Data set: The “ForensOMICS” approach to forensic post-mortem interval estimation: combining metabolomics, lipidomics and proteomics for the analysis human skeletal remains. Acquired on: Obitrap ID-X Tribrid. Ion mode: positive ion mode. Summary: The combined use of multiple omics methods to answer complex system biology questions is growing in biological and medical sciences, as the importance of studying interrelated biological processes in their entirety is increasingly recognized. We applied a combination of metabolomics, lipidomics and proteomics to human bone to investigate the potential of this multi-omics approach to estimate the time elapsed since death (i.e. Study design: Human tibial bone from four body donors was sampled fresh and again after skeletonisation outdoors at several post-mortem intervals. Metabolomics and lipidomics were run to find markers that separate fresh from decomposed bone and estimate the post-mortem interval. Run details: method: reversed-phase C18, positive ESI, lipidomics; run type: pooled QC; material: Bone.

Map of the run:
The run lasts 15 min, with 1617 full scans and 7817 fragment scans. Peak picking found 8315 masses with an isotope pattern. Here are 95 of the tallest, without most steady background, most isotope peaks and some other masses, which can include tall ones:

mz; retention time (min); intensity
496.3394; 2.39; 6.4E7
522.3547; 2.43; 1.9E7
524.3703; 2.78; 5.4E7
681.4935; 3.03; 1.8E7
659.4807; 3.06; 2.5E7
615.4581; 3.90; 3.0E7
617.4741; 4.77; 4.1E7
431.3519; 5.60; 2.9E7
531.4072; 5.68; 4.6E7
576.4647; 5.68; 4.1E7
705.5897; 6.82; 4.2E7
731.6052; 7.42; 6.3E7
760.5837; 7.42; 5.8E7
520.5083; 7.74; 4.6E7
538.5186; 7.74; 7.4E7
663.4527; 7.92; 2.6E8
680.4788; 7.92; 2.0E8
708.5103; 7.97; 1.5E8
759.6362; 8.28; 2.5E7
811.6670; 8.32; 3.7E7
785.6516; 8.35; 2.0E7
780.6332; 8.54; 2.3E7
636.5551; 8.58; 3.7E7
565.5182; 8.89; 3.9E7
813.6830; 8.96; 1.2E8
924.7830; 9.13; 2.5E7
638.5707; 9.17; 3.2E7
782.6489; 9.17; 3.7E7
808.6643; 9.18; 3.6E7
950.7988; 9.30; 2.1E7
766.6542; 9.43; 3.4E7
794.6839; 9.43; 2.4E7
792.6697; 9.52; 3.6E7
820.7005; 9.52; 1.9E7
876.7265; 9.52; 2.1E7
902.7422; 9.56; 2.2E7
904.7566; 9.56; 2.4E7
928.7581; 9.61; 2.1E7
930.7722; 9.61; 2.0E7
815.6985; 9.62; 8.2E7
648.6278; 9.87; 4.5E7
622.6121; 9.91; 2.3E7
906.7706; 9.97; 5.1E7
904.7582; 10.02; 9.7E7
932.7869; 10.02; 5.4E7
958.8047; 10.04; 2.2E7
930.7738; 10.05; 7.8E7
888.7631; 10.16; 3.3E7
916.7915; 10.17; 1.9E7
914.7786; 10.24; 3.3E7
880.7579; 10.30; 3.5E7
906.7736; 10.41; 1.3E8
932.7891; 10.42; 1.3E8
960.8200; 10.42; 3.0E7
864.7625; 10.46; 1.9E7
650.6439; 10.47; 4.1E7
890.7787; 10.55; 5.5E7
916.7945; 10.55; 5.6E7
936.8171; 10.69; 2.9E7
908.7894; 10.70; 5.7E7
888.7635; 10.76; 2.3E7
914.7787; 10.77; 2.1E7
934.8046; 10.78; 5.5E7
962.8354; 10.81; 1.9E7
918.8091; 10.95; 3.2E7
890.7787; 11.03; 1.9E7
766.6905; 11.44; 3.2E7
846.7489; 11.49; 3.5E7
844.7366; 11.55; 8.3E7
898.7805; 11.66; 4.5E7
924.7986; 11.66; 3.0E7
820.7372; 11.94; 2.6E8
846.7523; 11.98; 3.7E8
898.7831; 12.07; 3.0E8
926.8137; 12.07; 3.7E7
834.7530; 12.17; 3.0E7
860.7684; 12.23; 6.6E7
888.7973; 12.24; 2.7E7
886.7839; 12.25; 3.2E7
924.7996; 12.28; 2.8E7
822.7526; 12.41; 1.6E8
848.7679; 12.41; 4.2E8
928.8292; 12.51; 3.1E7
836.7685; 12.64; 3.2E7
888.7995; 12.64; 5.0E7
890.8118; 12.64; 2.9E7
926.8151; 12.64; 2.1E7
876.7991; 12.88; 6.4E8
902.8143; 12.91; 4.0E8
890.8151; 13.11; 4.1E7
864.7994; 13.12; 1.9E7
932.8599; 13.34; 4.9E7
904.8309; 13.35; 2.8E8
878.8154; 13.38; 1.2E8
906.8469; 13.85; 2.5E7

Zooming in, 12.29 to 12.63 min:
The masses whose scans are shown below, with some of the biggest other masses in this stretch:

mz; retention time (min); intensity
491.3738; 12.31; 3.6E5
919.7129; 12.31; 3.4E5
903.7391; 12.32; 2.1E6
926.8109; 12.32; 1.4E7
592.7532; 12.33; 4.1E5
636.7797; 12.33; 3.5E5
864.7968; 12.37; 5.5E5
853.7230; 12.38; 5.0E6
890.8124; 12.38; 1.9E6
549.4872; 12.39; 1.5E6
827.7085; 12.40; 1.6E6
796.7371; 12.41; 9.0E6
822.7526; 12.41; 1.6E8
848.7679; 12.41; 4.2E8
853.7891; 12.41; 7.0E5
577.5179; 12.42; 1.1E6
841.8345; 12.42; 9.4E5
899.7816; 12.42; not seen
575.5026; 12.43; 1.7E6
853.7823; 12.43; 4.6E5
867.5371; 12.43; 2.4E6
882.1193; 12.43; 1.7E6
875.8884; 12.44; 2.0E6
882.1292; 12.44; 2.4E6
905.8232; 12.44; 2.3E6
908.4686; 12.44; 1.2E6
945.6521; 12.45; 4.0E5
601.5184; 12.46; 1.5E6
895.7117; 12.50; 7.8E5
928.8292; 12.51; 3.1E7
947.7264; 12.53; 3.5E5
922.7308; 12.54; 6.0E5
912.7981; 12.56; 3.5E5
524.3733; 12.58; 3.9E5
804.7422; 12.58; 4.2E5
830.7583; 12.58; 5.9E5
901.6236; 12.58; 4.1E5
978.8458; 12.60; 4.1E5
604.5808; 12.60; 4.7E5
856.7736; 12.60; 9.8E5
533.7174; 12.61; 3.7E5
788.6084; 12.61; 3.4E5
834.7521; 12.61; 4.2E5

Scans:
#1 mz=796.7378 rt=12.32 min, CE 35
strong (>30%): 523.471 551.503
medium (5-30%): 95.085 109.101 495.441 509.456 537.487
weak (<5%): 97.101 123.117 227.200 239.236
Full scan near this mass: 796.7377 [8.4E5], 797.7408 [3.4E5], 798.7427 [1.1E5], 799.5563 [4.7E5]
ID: Peaks explained: 551.503 C35H67O4+, 537.487 C34H65O4+, 523.471 C33H63O4+, 95.085 C7H11+. Level 3: TG 46:0 | C49H94O6 | [M+NH4]+.

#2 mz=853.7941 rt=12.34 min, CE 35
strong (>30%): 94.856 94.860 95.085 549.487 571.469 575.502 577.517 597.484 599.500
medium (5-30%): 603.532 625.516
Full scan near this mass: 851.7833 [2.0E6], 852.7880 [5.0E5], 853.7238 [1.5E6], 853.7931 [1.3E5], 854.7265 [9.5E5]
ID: Tentative composition C52H105N2O6+. Another ion of the same compound would help confirm this. The spectrum may be mixed.

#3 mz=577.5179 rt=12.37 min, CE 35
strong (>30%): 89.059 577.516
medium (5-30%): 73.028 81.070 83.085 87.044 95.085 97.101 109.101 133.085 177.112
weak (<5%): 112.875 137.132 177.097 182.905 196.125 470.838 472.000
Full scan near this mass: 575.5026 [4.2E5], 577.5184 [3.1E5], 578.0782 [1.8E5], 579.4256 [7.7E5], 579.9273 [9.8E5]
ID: Assigned product ions: 95.085 C7H11+, 83.085 C6H11+. Ion C37H69O4+, likely [M+H-H2O]+ of C37H70O5; structure open. Confidence 0.72. Likely class: Glycerolipids.

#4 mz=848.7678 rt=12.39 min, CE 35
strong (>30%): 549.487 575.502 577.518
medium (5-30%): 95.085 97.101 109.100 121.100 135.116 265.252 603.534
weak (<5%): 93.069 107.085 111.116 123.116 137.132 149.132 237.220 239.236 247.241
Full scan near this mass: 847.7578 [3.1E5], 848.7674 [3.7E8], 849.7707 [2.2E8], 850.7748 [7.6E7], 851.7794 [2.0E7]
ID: Assigned ions: 577.518 C37H69O4+, 575.502 C37H67O4+, 549.487 C35H65O4+. triacylglycerol; TG 50:2; C53H98O6; [M+NH4]+. Sum composition; the individual chains are not resolved.

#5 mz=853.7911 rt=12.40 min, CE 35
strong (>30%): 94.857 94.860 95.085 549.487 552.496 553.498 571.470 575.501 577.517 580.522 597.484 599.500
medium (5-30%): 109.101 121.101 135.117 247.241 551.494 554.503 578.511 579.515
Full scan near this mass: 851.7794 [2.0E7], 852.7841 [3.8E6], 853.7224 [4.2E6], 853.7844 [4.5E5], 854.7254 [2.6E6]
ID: By mass alone: 135.117 C10H15+, 121.101 C9H13+, 109.101 C8H13+, 95.085 C7H11+. The spectrum may be mixed.

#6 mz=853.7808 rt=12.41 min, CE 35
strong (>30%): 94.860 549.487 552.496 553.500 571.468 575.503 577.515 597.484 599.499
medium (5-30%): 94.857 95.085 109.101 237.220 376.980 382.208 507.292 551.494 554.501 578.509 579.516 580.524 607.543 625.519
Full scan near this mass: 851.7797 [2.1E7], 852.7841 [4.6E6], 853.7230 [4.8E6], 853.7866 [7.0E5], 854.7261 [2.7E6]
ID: By mass alone: 109.101 C8H13+, 95.085 C7H11+. The spectrum may be mixed.

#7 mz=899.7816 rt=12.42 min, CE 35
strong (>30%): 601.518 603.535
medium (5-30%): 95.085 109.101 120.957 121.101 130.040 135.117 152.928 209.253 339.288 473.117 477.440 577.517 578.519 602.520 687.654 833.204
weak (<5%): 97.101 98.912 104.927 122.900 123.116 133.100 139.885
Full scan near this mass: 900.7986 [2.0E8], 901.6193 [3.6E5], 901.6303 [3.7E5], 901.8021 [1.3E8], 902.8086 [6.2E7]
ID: By mass alone: 135.117 C10H15+, 121.101 C9H13+, 109.101 C8H13+, 95.085 C7H11+.

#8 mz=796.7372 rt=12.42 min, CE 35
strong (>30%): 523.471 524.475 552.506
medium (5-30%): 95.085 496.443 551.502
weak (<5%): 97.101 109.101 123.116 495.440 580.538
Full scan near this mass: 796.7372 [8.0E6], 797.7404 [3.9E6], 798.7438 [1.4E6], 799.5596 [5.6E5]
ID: Assigned product ions: 551.502 C35H67O4+, 523.471 C33H63O4+, 95.085 C7H11+. Level 3: TG 46:0 | C49H94O6 | [M+NH4]+. Only the total of carbons and double bonds is known.

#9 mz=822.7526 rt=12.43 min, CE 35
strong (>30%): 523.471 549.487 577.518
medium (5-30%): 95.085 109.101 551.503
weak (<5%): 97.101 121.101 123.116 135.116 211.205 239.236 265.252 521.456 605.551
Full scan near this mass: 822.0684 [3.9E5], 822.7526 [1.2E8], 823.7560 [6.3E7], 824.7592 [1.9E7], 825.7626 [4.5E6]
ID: Assigned ions: 577.518 C37H69O4+, 551.503 C35H67O4+, 549.487 C35H65O4+, 523.471 C33H63O4+. Lipid: TG 48:1 (C51H96O6, [M+NH4]+). Sum composition; the individual chains are not resolved.

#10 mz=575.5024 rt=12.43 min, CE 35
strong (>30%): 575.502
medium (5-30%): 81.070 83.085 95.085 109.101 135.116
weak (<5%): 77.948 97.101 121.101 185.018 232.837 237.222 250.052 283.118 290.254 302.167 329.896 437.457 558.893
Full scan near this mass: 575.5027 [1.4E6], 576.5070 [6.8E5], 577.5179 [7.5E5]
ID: Elutes with scan 4, which has this ion among its fragments, so it may be a piece formed before the scan. Going by this scan only: Assigned product ions: 109.101 C8H13+, 95.085 C7H11+, 83.085 C6H11+, 81.070 C6H9+. Tentative composition C37H67O4+. Confidence 0.76.

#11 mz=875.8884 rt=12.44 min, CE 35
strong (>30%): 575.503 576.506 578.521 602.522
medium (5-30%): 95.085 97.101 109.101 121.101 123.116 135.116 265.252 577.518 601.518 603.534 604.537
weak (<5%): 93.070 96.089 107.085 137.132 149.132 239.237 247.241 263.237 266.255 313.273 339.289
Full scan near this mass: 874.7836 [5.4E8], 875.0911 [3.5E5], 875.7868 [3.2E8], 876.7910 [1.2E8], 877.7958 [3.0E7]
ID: By mass alone: 135.116 C10H15+, 123.116 C9H15+, 121.101 C9H13+, 109.101 C8H13+, 95.085 C7H11+. The spectrum may be mixed.

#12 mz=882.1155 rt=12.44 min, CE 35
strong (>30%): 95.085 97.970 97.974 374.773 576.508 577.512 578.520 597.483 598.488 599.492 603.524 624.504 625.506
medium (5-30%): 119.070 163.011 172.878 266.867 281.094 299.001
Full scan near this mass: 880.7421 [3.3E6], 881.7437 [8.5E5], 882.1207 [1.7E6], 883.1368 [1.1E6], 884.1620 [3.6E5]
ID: By mass alone: 119.070 C5H11O3+, 95.085 C7H11+.

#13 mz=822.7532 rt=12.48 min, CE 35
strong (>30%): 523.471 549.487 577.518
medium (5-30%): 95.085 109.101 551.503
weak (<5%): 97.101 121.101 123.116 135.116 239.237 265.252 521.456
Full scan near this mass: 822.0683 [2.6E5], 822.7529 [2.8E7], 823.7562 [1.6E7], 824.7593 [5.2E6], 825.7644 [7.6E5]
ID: Level 3: TG 48:1 | C51H96O6 | [M+NH4]+. Sum composition; the individual chains are not resolved.

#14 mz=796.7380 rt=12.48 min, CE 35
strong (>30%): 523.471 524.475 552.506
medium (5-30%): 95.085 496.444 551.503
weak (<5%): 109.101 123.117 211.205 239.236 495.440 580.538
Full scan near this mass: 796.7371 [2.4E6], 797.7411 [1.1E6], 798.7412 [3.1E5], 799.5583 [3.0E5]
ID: Fragments: 551.503 C35H67O4+, 523.471 C33H63O4+, 95.085 C7H11+. Lipid: TG 46:0 (C49H94O6, [M+NH4]+). Sum composition; the individual chains are not resolved.

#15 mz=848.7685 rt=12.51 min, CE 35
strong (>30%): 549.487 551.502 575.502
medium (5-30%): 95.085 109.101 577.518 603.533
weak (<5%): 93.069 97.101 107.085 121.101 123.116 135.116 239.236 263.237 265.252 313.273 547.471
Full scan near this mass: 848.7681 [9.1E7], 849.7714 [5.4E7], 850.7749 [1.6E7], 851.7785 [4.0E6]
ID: Assigned ions: 603.533 C39H71O4+, 577.518 C37H69O4+, 575.502 C37H67O4+, 551.502 C35H67O4+, 549.487 C35H65O4+, 95.085 C7H11+. [M+NH4]+ of TG 50:2, C53H98O6 (rule-based lipid annotation). Only the total of carbons and double bonds is known.

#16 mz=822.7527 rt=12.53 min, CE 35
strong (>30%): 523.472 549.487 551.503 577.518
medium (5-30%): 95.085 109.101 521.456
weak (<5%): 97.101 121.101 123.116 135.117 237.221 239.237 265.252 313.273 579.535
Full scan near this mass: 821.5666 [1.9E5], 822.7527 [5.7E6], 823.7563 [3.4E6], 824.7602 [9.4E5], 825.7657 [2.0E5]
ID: Fragment formulas: 577.518 C37H69O4+, 551.503 C35H67O4+, 549.487 C35H65O4+, 523.472 C33H63O4+, 521.456 C33H61O4+, 95.085 C7H11+. Lipid: TG 48:1 (C51H96O6, [M+NH4]+).

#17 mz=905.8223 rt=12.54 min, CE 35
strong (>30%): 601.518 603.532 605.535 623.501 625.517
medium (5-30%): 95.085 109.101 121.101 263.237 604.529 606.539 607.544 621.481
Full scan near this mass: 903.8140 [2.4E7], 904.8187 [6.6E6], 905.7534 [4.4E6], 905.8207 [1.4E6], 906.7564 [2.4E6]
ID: Tentative composition C56H109N2O6+. Another ion of the same compound would help confirm this. The spectrum may be mixed.

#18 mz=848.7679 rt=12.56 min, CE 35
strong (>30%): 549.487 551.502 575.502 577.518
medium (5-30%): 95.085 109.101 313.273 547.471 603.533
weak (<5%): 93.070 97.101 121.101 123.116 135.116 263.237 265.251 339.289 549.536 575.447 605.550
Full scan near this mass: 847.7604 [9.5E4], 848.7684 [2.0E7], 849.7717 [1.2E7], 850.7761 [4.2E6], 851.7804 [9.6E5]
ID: Peaks explained: 575.502 C37H67O4+, 549.487 C35H65O4+. triacylglycerol; TG 50:2; C53H98O6; [M+NH4]+. Sum composition; the individual chains are not resolved.

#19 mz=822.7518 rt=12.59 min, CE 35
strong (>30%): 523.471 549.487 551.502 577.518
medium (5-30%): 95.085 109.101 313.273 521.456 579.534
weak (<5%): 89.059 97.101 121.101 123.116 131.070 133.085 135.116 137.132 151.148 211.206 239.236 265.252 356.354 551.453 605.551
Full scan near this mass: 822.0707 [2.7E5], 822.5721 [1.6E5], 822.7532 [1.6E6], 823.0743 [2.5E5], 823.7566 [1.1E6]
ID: Assigned ions: 551.502 C35H67O4+, 549.487 C35H65O4+, 523.471 C33H63O4+. triacylglycerol; TG 48:1; C51H96O6; [M+NH4]+. Sum composition; the individual chains are not resolved.

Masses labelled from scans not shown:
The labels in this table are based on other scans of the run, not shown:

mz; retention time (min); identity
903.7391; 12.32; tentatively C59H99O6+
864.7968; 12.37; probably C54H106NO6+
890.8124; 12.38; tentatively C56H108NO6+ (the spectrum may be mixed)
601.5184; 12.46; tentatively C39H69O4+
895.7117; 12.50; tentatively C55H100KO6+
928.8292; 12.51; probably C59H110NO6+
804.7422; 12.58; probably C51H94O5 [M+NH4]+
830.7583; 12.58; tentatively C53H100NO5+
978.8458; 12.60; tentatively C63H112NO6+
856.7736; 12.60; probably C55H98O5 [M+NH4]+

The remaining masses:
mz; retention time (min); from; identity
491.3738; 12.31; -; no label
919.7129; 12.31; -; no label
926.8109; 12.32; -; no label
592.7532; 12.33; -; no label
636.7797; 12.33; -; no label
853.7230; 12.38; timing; probably [M+Na]+ of the molecule that gives 848.7679 (TG 50:2)
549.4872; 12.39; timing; probably an in-source fragment of the molecule that gives 848.7679 (TG 50:2)
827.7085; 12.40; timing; probably [M+Na]+ of the molecule that gives 822.7526 (TG 48:1)
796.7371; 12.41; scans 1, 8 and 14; TG 46:0, C49H94O6 [M+NH4]+
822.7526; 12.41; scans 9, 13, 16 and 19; TG 48:1, C51H96O6 [M+NH4]+
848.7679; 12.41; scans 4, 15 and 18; TG 50:2, C53H98O6 [M+NH4]+
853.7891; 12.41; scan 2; tentatively C52H105N2O6+ (the spectrum may be mixed)
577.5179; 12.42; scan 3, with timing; C37H69O4+, probably an in-source fragment of the molecule that gives 848.7679 (TG 50:2)
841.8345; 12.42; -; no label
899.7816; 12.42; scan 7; no label
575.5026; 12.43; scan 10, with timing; C37H67O4+, probably an in-source fragment of the molecule that gives 848.7679 (TG 50:2)
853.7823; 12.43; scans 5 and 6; no label
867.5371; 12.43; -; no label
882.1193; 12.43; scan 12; no label
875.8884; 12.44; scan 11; no label
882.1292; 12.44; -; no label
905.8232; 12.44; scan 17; tentatively C56H109N2O6+ (the spectrum may be mixed)
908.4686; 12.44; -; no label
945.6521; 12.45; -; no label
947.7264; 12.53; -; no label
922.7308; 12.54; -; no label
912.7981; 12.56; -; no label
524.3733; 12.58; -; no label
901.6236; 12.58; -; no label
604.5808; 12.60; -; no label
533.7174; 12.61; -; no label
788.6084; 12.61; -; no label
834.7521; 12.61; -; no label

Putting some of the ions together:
- At 12.41 min, 5 masses probably come from one molecule, TG 50:2 (C53H98O6): 848.7679 [M+NH4]+, 853.7230 [M+Na]+, 549.4872 fragment, 575.5026 fragment and 577.5179 fragment.
- At 12.41 min, 2 masses probably come from one molecule, TG 48:1 (C51H96O6): 822.7526 [M+NH4]+ and 827.7085 [M+Na]+.